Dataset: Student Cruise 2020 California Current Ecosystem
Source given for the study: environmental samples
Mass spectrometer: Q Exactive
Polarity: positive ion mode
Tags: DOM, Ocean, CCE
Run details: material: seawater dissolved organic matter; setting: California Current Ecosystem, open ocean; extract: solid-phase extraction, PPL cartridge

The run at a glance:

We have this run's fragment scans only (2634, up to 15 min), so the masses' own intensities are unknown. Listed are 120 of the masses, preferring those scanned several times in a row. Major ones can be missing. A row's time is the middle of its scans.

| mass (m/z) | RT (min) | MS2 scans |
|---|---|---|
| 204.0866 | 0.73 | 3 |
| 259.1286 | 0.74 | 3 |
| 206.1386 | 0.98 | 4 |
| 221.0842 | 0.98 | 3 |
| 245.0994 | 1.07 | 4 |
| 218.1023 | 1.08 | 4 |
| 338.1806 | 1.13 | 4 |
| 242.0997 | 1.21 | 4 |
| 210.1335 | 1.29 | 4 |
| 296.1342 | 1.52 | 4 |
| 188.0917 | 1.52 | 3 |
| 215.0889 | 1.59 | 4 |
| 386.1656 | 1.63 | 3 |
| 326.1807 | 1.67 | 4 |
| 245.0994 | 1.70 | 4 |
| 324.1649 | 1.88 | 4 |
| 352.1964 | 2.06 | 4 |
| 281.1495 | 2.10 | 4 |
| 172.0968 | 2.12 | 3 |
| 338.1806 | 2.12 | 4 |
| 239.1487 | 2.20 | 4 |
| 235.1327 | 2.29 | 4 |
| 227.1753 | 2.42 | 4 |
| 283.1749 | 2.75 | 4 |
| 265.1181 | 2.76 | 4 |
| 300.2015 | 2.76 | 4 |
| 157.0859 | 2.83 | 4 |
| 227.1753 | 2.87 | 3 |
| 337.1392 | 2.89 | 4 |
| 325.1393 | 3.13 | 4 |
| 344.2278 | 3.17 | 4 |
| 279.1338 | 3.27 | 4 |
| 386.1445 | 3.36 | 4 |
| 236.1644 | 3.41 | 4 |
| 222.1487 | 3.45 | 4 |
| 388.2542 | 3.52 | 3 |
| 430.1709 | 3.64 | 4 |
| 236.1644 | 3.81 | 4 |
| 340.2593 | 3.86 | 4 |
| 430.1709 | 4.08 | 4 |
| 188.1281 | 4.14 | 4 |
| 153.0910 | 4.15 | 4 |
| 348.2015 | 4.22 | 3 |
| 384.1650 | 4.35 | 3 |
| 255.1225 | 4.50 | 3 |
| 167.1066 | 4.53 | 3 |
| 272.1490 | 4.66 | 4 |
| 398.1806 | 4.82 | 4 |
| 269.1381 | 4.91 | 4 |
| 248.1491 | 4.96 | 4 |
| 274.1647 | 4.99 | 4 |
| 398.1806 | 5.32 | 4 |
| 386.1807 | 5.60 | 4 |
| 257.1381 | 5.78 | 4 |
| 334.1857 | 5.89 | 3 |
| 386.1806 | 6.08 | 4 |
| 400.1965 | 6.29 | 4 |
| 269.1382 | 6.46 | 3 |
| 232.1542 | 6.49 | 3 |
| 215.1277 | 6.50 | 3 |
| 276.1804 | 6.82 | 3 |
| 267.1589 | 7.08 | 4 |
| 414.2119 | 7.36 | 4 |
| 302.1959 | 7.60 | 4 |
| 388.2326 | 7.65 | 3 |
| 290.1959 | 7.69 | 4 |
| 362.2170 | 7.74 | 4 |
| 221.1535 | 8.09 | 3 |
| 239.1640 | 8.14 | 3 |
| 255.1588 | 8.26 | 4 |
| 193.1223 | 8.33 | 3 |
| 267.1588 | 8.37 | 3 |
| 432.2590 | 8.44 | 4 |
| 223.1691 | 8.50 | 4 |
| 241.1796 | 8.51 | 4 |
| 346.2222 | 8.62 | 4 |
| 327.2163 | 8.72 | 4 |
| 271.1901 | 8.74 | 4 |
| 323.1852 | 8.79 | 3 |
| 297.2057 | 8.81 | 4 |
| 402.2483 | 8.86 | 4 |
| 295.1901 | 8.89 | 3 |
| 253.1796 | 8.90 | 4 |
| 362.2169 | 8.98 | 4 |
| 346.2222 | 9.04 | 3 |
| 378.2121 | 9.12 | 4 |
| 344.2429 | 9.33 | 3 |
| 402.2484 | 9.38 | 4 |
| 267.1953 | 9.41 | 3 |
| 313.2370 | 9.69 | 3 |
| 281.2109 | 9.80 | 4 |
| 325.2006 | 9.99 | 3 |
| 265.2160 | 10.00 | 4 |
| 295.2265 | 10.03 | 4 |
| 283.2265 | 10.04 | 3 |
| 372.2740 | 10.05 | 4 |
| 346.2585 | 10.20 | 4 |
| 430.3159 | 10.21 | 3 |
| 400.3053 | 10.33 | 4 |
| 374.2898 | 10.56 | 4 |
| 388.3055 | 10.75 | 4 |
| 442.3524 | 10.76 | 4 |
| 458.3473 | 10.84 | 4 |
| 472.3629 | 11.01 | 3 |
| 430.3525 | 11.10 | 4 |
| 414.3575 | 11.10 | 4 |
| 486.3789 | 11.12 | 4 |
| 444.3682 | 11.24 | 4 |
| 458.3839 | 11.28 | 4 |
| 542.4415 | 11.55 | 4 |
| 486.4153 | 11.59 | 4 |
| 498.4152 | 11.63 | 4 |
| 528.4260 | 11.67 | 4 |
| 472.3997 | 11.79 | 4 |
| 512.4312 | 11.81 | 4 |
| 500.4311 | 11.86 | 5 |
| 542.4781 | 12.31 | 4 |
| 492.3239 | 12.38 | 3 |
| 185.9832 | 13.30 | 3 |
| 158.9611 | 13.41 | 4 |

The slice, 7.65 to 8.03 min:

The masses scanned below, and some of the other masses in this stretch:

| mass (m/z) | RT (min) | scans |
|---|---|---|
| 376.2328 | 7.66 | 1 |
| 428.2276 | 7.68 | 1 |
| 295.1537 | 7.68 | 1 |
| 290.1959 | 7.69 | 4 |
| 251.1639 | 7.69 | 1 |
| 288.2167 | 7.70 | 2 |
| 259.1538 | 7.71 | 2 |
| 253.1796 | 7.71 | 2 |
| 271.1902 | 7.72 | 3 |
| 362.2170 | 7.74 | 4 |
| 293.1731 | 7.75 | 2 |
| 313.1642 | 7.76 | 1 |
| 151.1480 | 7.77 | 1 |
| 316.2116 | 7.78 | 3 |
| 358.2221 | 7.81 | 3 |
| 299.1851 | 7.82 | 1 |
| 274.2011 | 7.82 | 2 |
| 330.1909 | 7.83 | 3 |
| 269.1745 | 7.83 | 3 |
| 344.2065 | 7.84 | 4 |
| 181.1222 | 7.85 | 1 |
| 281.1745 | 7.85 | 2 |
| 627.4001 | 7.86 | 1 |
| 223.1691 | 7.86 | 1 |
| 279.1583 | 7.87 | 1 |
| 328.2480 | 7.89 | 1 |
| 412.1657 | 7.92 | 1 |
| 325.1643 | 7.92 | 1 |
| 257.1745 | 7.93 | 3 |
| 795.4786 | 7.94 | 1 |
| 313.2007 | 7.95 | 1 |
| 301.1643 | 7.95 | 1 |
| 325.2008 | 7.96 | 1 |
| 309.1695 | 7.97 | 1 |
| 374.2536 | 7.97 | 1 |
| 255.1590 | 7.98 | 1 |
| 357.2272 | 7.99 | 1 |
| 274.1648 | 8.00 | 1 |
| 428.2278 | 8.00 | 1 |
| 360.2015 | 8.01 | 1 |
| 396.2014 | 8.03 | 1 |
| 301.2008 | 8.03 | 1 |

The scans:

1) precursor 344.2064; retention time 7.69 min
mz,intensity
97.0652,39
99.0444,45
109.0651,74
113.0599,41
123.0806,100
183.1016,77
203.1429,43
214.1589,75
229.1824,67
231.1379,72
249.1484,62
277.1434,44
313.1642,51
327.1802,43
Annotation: The ion is C17H30NO6+. (p = 0.99).
Annotated peaks:
- m/z 97.0652 C6H9O+
- m/z 99.0444 C5H7O2+
- m/z 109.0651 C7H9O+
- m/z 113.0599 C6H9O2+
- m/z 183.1016 C10H15O3+
- m/z 203.1429 C14H19O+
- m/z 214.1589 C15H20N+
- m/z 229.1824 C16H23N+•
- m/z 231.1379 C15H19O2+
- m/z 249.1484 C15H21O3+
- m/z 277.1434 C16H21O4+
- m/z 313.1642 C16H25O6+ loss of CH5N
- m/z 327.1802 C17H27O6+ loss of NH3

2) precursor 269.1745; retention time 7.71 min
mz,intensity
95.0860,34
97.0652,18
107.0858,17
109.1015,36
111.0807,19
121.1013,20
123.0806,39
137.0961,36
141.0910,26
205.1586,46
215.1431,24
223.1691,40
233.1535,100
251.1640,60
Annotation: The ion is C15H25O4+. (p = 0.99).
Annotated peaks:
- m/z 95.0860 C7H11+
- m/z 97.0652 C6H9O+
- m/z 107.0858 C8H11+
- m/z 109.1015 C8H13+
- m/z 111.0807 C7H11O+
- m/z 141.0910 C8H13O2+
- m/z 205.1586 C14H21O+ loss of CH2O2 + H2O
- m/z 215.1431 C15H19O+ loss of 3 H2O
- m/z 223.1691 C14H23O2+ loss of CH2O2
- m/z 233.1535 C15H21O2+ loss of 2 H2O
- m/z 251.1640 C15H23O3+ loss of H2O

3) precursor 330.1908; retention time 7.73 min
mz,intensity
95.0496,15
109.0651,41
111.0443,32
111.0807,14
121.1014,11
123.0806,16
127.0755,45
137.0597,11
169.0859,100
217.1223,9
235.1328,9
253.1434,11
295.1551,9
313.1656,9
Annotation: C16H28NO6+; most likely C16H24O6 as [M+NH4]+. No structure assigned. (p = 0.99).
Annotated peaks:
- m/z 95.0496 C6H7O+
- m/z 109.0651 C7H9O+
- m/z 111.0443 C6H7O2+
- m/z 111.0807 C7H11O+
- m/z 127.0755 C7H11O2+
- m/z 137.0597 C8H9O2+
- m/z 169.0859 C9H13O3+
- m/z 217.1223 C14H17O2+
- m/z 235.1328 C14H19O3+
- m/z 253.1434 C14H21O4+ loss of C2H7NO2
- m/z 295.1551 C16H23O5+ loss of H2O + NH3
- m/z 313.1656 C16H25O6+ loss of NH3

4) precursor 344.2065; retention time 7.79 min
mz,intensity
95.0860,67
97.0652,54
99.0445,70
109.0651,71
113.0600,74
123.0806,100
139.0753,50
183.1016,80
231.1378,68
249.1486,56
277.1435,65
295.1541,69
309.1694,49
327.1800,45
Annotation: C17H30NO6+; most likely C17H26O6 as [M+NH4]+. No structure assigned. (p = 0.94).
Annotated peaks:
- m/z 95.0860 C7H11+
- m/z 97.0652 C6H9O+
- m/z 99.0445 C5H7O2+
- m/z 109.0651 C7H9O+
- m/z 113.0600 C6H9O2+
- m/z 139.0753 C8H11O2+
- m/z 183.1016 C10H15O3+
- m/z 231.1378 C15H19O2+
- m/z 249.1486 C15H21O3+
- m/z 277.1435 C16H21O4+
- m/z 295.1541 C16H23O5+
- m/z 309.1694 C17H25O5+ loss of H2O + NH3
- m/z 327.1800 C17H27O6+ loss of NH3

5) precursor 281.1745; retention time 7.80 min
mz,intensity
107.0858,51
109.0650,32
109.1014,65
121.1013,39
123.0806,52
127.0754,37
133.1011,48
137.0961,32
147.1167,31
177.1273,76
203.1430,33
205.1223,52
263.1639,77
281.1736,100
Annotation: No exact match. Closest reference: 5-hydroxyculmorin, CC1(C)C(O)CCC2(C)C3C(O)CC2(C)C(O)C31 ([M+H-H2O]+ 237.1849), shifted by +43.9898 (+CO2). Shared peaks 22, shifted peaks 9. Ion formula C16H25O4+. The formula is firmer than the structure.
Annotated peaks:
- m/z 107.0858 C8H11+
- m/z 109.0650 C7H9O+
- m/z 109.1014 C8H13+
- m/z 127.0754 C7H11O2+
- m/z 147.1167 C11H15+
- m/z 177.1273 C12H17O+
- m/z 205.1223 C13H17O2+ loss of C3H8O2
- m/z 263.1639 C16H23O3+ loss of H2O
- m/z 281.1736 C16H25O4+ precursor

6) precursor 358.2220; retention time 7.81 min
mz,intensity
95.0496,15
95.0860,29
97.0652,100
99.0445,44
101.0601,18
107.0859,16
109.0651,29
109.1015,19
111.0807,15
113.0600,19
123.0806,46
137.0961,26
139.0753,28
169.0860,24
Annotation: Ion formula probably C18H32NO6+. (p = 0.89).
Annotated peaks:
- m/z 95.0496 C6H7O+
- m/z 95.0860 C7H11+
- m/z 97.0652 C6H9O+
- m/z 99.0445 C5H7O2+
- m/z 101.0601 C5H9O2+
- m/z 107.0859 C8H11+
- m/z 109.0651 C7H9O+
- m/z 109.1015 C8H13+
- m/z 111.0807 C7H11O+
- m/z 113.0600 C6H9O2+
- m/z 139.0753 C8H11O2+
- m/z 169.0860 C9H13O3+

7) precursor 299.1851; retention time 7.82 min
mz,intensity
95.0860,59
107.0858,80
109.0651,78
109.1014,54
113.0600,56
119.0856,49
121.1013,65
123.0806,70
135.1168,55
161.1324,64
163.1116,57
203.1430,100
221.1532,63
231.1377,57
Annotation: The ion is C16H27O5+. (p = 1.00).
Annotated peaks:
- m/z 95.0860 C7H11+
- m/z 107.0858 C8H11+
- m/z 109.0651 C7H9O+
- m/z 109.1014 C8H13+
- m/z 113.0600 C6H9O2+
- m/z 119.0856 C9H11+
- m/z 135.1168 C10H15+
- m/z 161.1324 C12H17+
- m/z 163.1116 C11H15O+
- m/z 203.1430 C14H19O+
- m/z 221.1532 C14H21O2+ loss of C2H6O3
- m/z 231.1377 C15H19O2+

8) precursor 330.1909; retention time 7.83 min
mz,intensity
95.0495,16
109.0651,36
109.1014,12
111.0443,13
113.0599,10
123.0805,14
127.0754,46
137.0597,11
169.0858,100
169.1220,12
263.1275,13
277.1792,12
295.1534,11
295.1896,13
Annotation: C16H28NO6+; most likely C16H24O6 as [M+NH4]+. No structure assigned. (p = 0.98).
Annotated peaks:
- m/z 95.0495 C6H7O+
- m/z 109.0651 C7H9O+
- m/z 109.1014 C8H13+
- m/z 111.0443 C6H7O2+
- m/z 113.0599 C6H9O2+
- m/z 127.0754 C7H11O2+
- m/z 137.0597 C8H9O2+
- m/z 169.0858 C9H13O3+
- m/z 169.1220 C10H17O2+
- m/z 263.1275 C15H19O4+
- m/z 295.1534 C16H23O5+ loss of H2O + NH3

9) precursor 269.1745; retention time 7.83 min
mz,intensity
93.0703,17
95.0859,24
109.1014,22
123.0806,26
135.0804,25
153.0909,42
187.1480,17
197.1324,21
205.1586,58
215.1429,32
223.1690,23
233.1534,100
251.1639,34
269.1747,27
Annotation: The ion is C15H25O4+. (p = 0.99).
Annotated peaks:
- m/z 93.0703 C7H9+
- m/z 95.0859 C7H11+
- m/z 109.1014 C8H13+
- m/z 135.0804 C9H11O+
- m/z 153.0909 C9H13O2+
- m/z 187.1480 C14H19+
- m/z 197.1324 C15H17+
- m/z 205.1586 C14H21O+ loss of CH2O2 + H2O
- m/z 215.1429 C15H19O+ loss of 3 H2O
- m/z 223.1690 C14H23O2+ loss of CH2O2
- m/z 233.1534 C15H21O2+ loss of 2 H2O
- m/z 251.1639 C15H23O3+ loss of H2O
- m/z 269.1747 C15H25O4+ precursor

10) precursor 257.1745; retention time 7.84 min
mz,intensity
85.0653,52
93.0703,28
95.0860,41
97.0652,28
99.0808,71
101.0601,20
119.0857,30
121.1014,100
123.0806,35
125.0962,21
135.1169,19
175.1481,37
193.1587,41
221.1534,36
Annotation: C14H25O4+; most likely C14H24O4 as [M+H]+. No structure assigned. (p = 0.90).
Annotated peaks:
- m/z 85.0653 C5H9O+
- m/z 93.0703 C7H9+
- m/z 95.0860 C7H11+
- m/z 97.0652 C6H9O+
- m/z 99.0808 C6H11O+
- m/z 101.0601 C5H9O2+
- m/z 119.0857 C9H11+
- m/z 125.0962 C8H13O+
- m/z 135.1169 C10H15+
- m/z 175.1481 C13H19+
- m/z 193.1587 C13H21O+ loss of CH2O2 + H2O
- m/z 221.1534 C14H21O2+ loss of 2 H2O

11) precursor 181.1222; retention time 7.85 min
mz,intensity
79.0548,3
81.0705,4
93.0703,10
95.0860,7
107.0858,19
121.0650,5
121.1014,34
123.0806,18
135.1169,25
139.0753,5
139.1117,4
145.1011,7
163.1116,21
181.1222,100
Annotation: [M+H]+ of C11H16O2. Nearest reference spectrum Dihydroactinidiolide, CC1(C)CCCC2(C)OC(=O)C=C12; the fit is partial, so an isomer is as likely. (Organoheterocyclic compounds > Benzofurans).
Annotated peaks:
- m/z 79.0548 C6H7+
- m/z 81.0705 C6H9+
- m/z 93.0703 C7H9+ loss of C4H8O2
- m/z 95.0860 C7H11+ loss of C4H6O2
- m/z 107.0858 C8H11+ loss of C3H6O2
- m/z 121.0650 C8H9O+ loss of C3H8O
- m/z 135.1169 C10H15+ loss of CH2O2
- m/z 139.0753 C8H11O2+ loss of C3H6
- m/z 145.1011 C11H13+ loss of 2 H2O
- m/z 163.1116 C11H15O+ loss of H2O
- m/z 181.1222 C11H17O2+ precursor

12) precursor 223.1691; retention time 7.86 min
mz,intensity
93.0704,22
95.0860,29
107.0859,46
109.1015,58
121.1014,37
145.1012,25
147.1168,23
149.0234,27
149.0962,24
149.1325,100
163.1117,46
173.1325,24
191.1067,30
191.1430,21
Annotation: The ion is C14H23O2+. (p = 1.00).
Annotated peaks:
- m/z 93.0704 C7H9+
- m/z 95.0860 C7H11+
- m/z 107.0859 C8H11+
- m/z 109.1015 C8H13+
- m/z 145.1012 C11H13+
- m/z 147.1168 C11H15+ loss of C3H8O2
- m/z 149.0962 C10H13O+ loss of C4H10O
- m/z 149.1325 C11H17+ loss of C3H6O2
- m/z 163.1117 C11H15O+ loss of C3H8O
- m/z 173.1325 C13H17+
- m/z 191.1430 C13H19O+ loss of CH4O

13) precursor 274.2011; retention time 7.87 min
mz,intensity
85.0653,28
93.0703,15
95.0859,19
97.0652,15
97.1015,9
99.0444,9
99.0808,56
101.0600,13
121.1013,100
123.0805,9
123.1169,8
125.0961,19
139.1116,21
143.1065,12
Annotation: The ion is C14H28NO4+. (p = 0.98).
Annotated peaks:
- m/z 85.0653 C5H9O+
- m/z 93.0703 C7H9+
- m/z 95.0859 C7H11+
- m/z 97.0652 C6H9O+
- m/z 97.1015 C7H13+
- m/z 99.0444 C5H7O2+
- m/z 99.0808 C6H11O+
- m/z 101.0600 C5H9O2+
- m/z 123.1169 C9H15+
- m/z 125.0961 C8H13O+
- m/z 139.1116 C9H15O+
- m/z 143.1065 C8H15O2+

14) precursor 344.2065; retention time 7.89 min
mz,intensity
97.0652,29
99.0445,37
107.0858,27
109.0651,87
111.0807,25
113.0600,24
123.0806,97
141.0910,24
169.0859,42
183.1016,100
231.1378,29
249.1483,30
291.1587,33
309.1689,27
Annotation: C17H30NO6+; most likely C17H26O6 as [M+NH4]+. No structure assigned. (p = 0.83).
Annotated peaks:
- m/z 97.0652 C6H9O+
- m/z 99.0445 C5H7O2+
- m/z 107.0858 C8H11+
- m/z 109.0651 C7H9O+
- m/z 111.0807 C7H11O+
- m/z 113.0600 C6H9O2+
- m/z 141.0910 C8H13O2+
- m/z 169.0859 C9H13O3+
- m/z 183.1016 C10H15O3+
- m/z 231.1378 C15H19O2+
- m/z 249.1483 C15H21O3+
- m/z 291.1587 C17H23O4+ loss of 2 H2O + NH3

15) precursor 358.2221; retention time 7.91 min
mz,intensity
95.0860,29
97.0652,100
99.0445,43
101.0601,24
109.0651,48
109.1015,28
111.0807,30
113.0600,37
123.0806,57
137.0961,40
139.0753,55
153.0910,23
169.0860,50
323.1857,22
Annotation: The ion is C18H32NO6+. (p = 1.00).
Annotated peaks:
- m/z 95.0860 C7H11+
- m/z 97.0652 C6H9O+
- m/z 99.0445 C5H7O2+
- m/z 101.0601 C5H9O2+
- m/z 109.0651 C7H9O+
- m/z 109.1015 C8H13+
- m/z 111.0807 C7H11O+
- m/z 113.0600 C6H9O2+
- m/z 139.0753 C8H11O2+
- m/z 153.0910 C9H13O2+
- m/z 169.0860 C9H13O3+
- m/z 323.1857 C18H27O5+ loss of H2O + NH3

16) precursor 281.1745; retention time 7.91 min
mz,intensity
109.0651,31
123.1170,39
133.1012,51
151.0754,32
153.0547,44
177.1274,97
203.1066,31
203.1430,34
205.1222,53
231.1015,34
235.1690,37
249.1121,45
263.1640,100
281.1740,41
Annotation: C16H25O4+; most likely C16H24O4 as [M+H]+. No structure assigned. (p = 0.82).
Annotated peaks:
- m/z 109.0651 C7H9O+
- m/z 123.1170 C9H15+
- m/z 151.0754 C9H11O2+
- m/z 153.0547 C8H9O3+
- m/z 177.1274 C12H17O+
- m/z 203.1066 C13H15O2+
- m/z 203.1430 C14H19O+ loss of C2H6O3
- m/z 205.1222 C13H17O2+ loss of C3H8O2
- m/z 235.1690 C15H23O2+ loss of CH2O2
- m/z 263.1640 C16H23O3+ loss of H2O
- m/z 281.1740 C16H25O4+ precursor

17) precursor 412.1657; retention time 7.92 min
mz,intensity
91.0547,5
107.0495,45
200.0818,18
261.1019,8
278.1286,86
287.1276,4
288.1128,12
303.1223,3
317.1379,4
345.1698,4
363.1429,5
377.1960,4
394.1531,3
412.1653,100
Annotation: Tentative: Coelenteramide (C25H21N3O3, [M+H]+), OC(Cc1ccc(O)cc1)=Nc1ncc(-c2ccc(O)cc2)nc1Cc1ccccc1, or a close isomer. Class: Benzene and substituted derivatives.
Annotated peaks:
- m/z 91.0547 C7H7+
- m/z 107.0495 C7H7O+
- m/z 200.0818 C11H10N3O+
- m/z 261.1019 C17H13N2O+
- m/z 278.1286 C17H16N3O+
- m/z 288.1128 C18H14N3O+
- m/z 412.1653 C25H22N3O3+ precursor

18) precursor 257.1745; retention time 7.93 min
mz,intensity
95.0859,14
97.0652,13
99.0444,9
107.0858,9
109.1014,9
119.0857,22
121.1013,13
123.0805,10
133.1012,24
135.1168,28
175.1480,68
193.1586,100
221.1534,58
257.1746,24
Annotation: Tentatively the lipid FA 14:2;O2 (C14H24O4, [M+H]+). (p = 0.64).
Annotated peaks:
- m/z 95.0859 C7H11+
- m/z 97.0652 C6H9O+
- m/z 99.0444 C5H7O2+
- m/z 107.0858 C8H11+
- m/z 109.1014 C8H13+
- m/z 119.0857 C9H11+
- m/z 135.1168 C10H15+
- m/z 175.1480 C13H19+
- m/z 193.1586 C13H21O+ loss of CH2O2 + H2O
- m/z 221.1534 C14H21O2+ loss of 2 H2O
- m/z 257.1746 C14H25O4+ precursor

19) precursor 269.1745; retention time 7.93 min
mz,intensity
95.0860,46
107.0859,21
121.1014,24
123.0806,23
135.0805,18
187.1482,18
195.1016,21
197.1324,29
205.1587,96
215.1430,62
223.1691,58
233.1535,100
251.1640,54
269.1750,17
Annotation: The ion is C15H25O4+. (p = 0.99).
Annotated peaks:
- m/z 95.0860 C7H11+
- m/z 107.0859 C8H11+
- m/z 135.0805 C9H11O+
- m/z 187.1482 C14H19+
- m/z 195.1016 C11H15O3+ loss of C4H10O
- m/z 197.1324 C15H17+
- m/z 205.1587 C14H21O+ loss of CH2O2 + H2O
- m/z 215.1430 C15H19O+ loss of 3 H2O
- m/z 223.1691 C14H23O2+ loss of CH2O2
- m/z 233.1535 C15H21O2+ loss of 2 H2O
- m/z 251.1640 C15H23O3+ loss of H2O
- m/z 269.1750 C15H25O4+ precursor

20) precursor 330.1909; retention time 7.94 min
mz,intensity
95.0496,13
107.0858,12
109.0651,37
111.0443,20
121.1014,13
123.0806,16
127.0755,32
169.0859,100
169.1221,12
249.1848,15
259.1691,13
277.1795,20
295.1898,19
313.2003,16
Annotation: C16H28NO6+; most likely C16H24O6 as [M+NH4]+. No structure assigned. (p = 0.99).
Annotated peaks:
- m/z 95.0496 C6H7O+
- m/z 107.0858 C8H11+
- m/z 109.0651 C7H9O+
- m/z 111.0443 C6H7O2+
- m/z 127.0755 C7H11O2+
- m/z 169.0859 C9H13O3+
- m/z 169.1221 C10H17O2+

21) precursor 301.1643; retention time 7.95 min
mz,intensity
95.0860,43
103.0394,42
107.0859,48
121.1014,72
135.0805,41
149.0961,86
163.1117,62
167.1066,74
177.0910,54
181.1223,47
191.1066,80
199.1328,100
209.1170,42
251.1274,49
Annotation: The ion is C15H25O6+. (p = 0.98).
Annotated peaks:
- m/z 95.0860 C7H11+
- m/z 103.0394 C4H7O3+
- m/z 107.0859 C8H11+
- m/z 135.0805 C9H11O+
- m/z 149.0961 C10H13O+
- m/z 163.1117 C11H15O+
- m/z 167.1066 C10H15O2+
- m/z 181.1223 C11H17O2+
- m/z 191.1066 C12H15O2+
- m/z 199.1328 C11H19O3+
- m/z 209.1170 C12H17O3+ loss of C3H8O3
- m/z 251.1274 C14H19O4+

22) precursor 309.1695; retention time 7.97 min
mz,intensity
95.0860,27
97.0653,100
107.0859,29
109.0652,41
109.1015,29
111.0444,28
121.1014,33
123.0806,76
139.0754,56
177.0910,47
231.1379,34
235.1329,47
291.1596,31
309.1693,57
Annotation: Ion formula probably C17H25O5+. (p = 0.76).
Annotated peaks:
- m/z 95.0860 C7H11+
- m/z 97.0653 C6H9O+
- m/z 107.0859 C8H11+
- m/z 109.0652 C7H9O+
- m/z 109.1015 C8H13+
- m/z 111.0444 C6H7O2+
- m/z 139.0754 C8H11O2+
- m/z 177.0910 C11H13O2+
- m/z 231.1379 C15H19O2+ loss of C2H6O3
- m/z 235.1329 C14H19O3+ loss of C3H6O2
- m/z 291.1596 C17H23O4+ loss of H2O
- m/z 309.1693 C17H25O5+ precursor

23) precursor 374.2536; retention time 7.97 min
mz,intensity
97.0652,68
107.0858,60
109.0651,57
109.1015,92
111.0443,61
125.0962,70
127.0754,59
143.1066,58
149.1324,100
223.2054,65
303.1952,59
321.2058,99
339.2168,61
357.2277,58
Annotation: The ion is C19H36NO6+. (p = 1.00).
Annotated peaks:
- m/z 97.0652 C6H9O+
- m/z 107.0858 C8H11+
- m/z 109.0651 C7H9O+
- m/z 109.1015 C8H13+
- m/z 111.0443 C6H7O2+
- m/z 125.0962 C8H13O+
- m/z 127.0754 C7H11O2+
- m/z 143.1066 C8H15O2+
- m/z 149.1324 C11H17+
- m/z 223.2054 C15H27O+
- m/z 303.1952 C19H27O3+
- m/z 321.2058 C19H29O4+ loss of 2 H2O + NH3
- m/z 339.2168 C19H31O5+ loss of H2O + NH3
- m/z 357.2277 C19H33O6+ loss of NH3

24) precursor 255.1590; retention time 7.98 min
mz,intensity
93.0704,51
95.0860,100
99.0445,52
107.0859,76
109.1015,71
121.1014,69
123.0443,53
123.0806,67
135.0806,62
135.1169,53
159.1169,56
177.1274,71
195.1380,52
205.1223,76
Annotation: The ion is C14H23O4+. (p = 1.00).
Annotated peaks:
- m/z 93.0704 C7H9+
- m/z 95.0860 C7H11+
- m/z 99.0445 C5H7O2+
- m/z 107.0859 C8H11+
- m/z 109.1015 C8H13+
- m/z 123.0443 C7H7O2+
- m/z 135.0806 C9H11O+
- m/z 135.1169 C10H15+
- m/z 159.1169 C12H15+
- m/z 177.1274 C12H17O+ loss of C2H6O3
- m/z 195.1380 C12H19O2+ loss of C2H4O2
- m/z 205.1223 C13H17O2+

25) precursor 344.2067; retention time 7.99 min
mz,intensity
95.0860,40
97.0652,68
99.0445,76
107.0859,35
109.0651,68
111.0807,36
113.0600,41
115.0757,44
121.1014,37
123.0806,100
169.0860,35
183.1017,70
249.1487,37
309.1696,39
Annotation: C17H30NO6+; most likely C17H26O6 as [M+NH4]+. No structure assigned. (p = 0.95).
Annotated peaks:
- m/z 95.0860 C7H11+
- m/z 97.0652 C6H9O+
- m/z 99.0445 C5H7O2+
- m/z 107.0859 C8H11+
- m/z 109.0651 C7H9O+
- m/z 111.0807 C7H11O+
- m/z 113.0600 C6H9O2+
- m/z 115.0757 C6H11O2+
- m/z 169.0860 C9H13O3+
- m/z 183.1017 C10H15O3+
- m/z 249.1487 C15H21O3+
- m/z 309.1696 C17H25O5+ loss of H2O + NH3

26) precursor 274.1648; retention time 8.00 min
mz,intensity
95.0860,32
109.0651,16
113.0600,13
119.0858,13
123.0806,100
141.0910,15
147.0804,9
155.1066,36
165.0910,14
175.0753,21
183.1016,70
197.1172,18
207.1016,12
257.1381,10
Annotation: The ion is C13H24NO5+. (p = 1.00).
Annotated peaks:
- m/z 95.0860 C7H11+
- m/z 109.0651 C7H9O+
- m/z 113.0600 C6H9O2+
- m/z 119.0858 C9H11+
- m/z 141.0910 C8H13O2+
- m/z 147.0804 C10H11O+
- m/z 155.1066 C9H15O2+
- m/z 165.0910 C10H13O2+
- m/z 175.0753 C11H11O2+
- m/z 183.1016 C10H15O3+ loss of C3H9NO2
- m/z 197.1172 C11H17O3+ loss of C2H7NO2
- m/z 207.1016 C12H15O3+
- m/z 257.1381 C13H21O5+ loss of NH3

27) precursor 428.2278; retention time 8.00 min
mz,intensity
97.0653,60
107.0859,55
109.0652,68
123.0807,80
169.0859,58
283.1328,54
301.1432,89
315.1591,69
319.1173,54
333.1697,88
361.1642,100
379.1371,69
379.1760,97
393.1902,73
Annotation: C21H34NO8+; most likely C21H30O8 as [M+NH4]+. No structure assigned. (p = 0.90).
Annotated peaks:
- m/z 97.0653 C6H9O+
- m/z 107.0859 C8H11+
- m/z 109.0652 C7H9O+
- m/z 169.0859 C9H13O3+
- m/z 283.1328 C18H19O3+
- m/z 301.1432 C18H21O4+
- m/z 315.1591 C19H23O4+
- m/z 333.1697 C19H25O5+
- m/z 361.1642 C20H25O6+
- m/z 379.1760 C20H27O7+
- m/z 393.1902 C21H29O7+ loss of H2O + NH3

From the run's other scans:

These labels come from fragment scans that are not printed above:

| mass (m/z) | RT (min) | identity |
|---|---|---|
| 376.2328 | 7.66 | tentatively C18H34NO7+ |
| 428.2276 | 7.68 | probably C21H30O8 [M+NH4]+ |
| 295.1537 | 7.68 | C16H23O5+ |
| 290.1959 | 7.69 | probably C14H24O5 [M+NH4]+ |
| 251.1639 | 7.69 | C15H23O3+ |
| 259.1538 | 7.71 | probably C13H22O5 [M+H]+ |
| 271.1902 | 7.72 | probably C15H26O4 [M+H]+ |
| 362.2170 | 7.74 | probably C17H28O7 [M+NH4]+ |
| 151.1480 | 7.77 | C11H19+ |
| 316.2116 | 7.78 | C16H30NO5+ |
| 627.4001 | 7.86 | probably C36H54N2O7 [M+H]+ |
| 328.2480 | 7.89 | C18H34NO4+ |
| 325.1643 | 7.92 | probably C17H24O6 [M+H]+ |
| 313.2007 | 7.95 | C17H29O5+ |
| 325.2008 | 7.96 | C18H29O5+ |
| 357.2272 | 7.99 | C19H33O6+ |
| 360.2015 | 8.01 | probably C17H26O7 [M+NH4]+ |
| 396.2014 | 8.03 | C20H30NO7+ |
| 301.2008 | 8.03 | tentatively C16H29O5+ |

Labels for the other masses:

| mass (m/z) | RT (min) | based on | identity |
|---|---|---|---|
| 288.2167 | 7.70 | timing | probably [M+NH4]+ of the molecule that gives 271.1902 (C15H26O4) |
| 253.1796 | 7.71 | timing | probably [M+H-H2O]+ of the molecule that gives 271.1902 (C15H26O4) |
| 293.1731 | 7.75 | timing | probably [M+Na]+ of the molecule that gives 271.1902 (C15H26O4) |
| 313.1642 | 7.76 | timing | probably [M+H]+ of the molecule that gives 330.1909 (C16H24O6) |
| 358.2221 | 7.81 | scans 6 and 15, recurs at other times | tentatively C18H32NO6+ (perhaps background, or a peak's tail) |
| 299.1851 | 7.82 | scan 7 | C16H27O5+ |
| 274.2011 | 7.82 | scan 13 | C14H28NO4+ |
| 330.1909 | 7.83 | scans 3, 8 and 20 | probably C16H24O6 [M+NH4]+ |
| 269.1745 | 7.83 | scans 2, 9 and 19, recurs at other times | C15H25O4+ (perhaps background, or a peak's tail) |
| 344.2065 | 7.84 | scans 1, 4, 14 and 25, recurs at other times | probably C17H26O6 [M+NH4]+ (perhaps background, or a peak's tail) |
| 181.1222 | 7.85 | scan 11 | tentatively Dihydroactinidiolide or an isomer, C11H16O2 [M+H]+ |
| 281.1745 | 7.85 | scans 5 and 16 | probably C16H24O4 [M+H]+ |
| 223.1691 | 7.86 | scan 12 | C14H23O2+ |
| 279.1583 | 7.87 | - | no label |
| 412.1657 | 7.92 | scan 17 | tentatively Coelenteramide or an isomer, C25H21N3O3 [M+H]+ |
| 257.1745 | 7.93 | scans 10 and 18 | tentatively FA 14:2;O2, C14H24O4 [M+H]+ |
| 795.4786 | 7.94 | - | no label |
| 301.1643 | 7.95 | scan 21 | C15H25O6+ |
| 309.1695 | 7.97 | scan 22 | tentatively C17H25O5+ |
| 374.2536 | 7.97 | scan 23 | C19H36NO6+ |
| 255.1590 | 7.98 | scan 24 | C14H23O4+ |
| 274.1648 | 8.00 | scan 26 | C13H24NO5+ |
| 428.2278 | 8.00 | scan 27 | probably C21H30O8 [M+NH4]+ |

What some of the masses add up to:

- At 7.72 min, 4 masses probably come from one molecule, C15H26O4: 271.1902 [M+H]+, 293.1731 [M+Na]+, 288.2167 [M+NH4]+ and 253.1796 [M+H-H2O]+.
- At 7.83 min, 2 masses probably come from one molecule, C16H24O6: 330.1909 [M+NH4]+ and 313.1642 [M+H]+.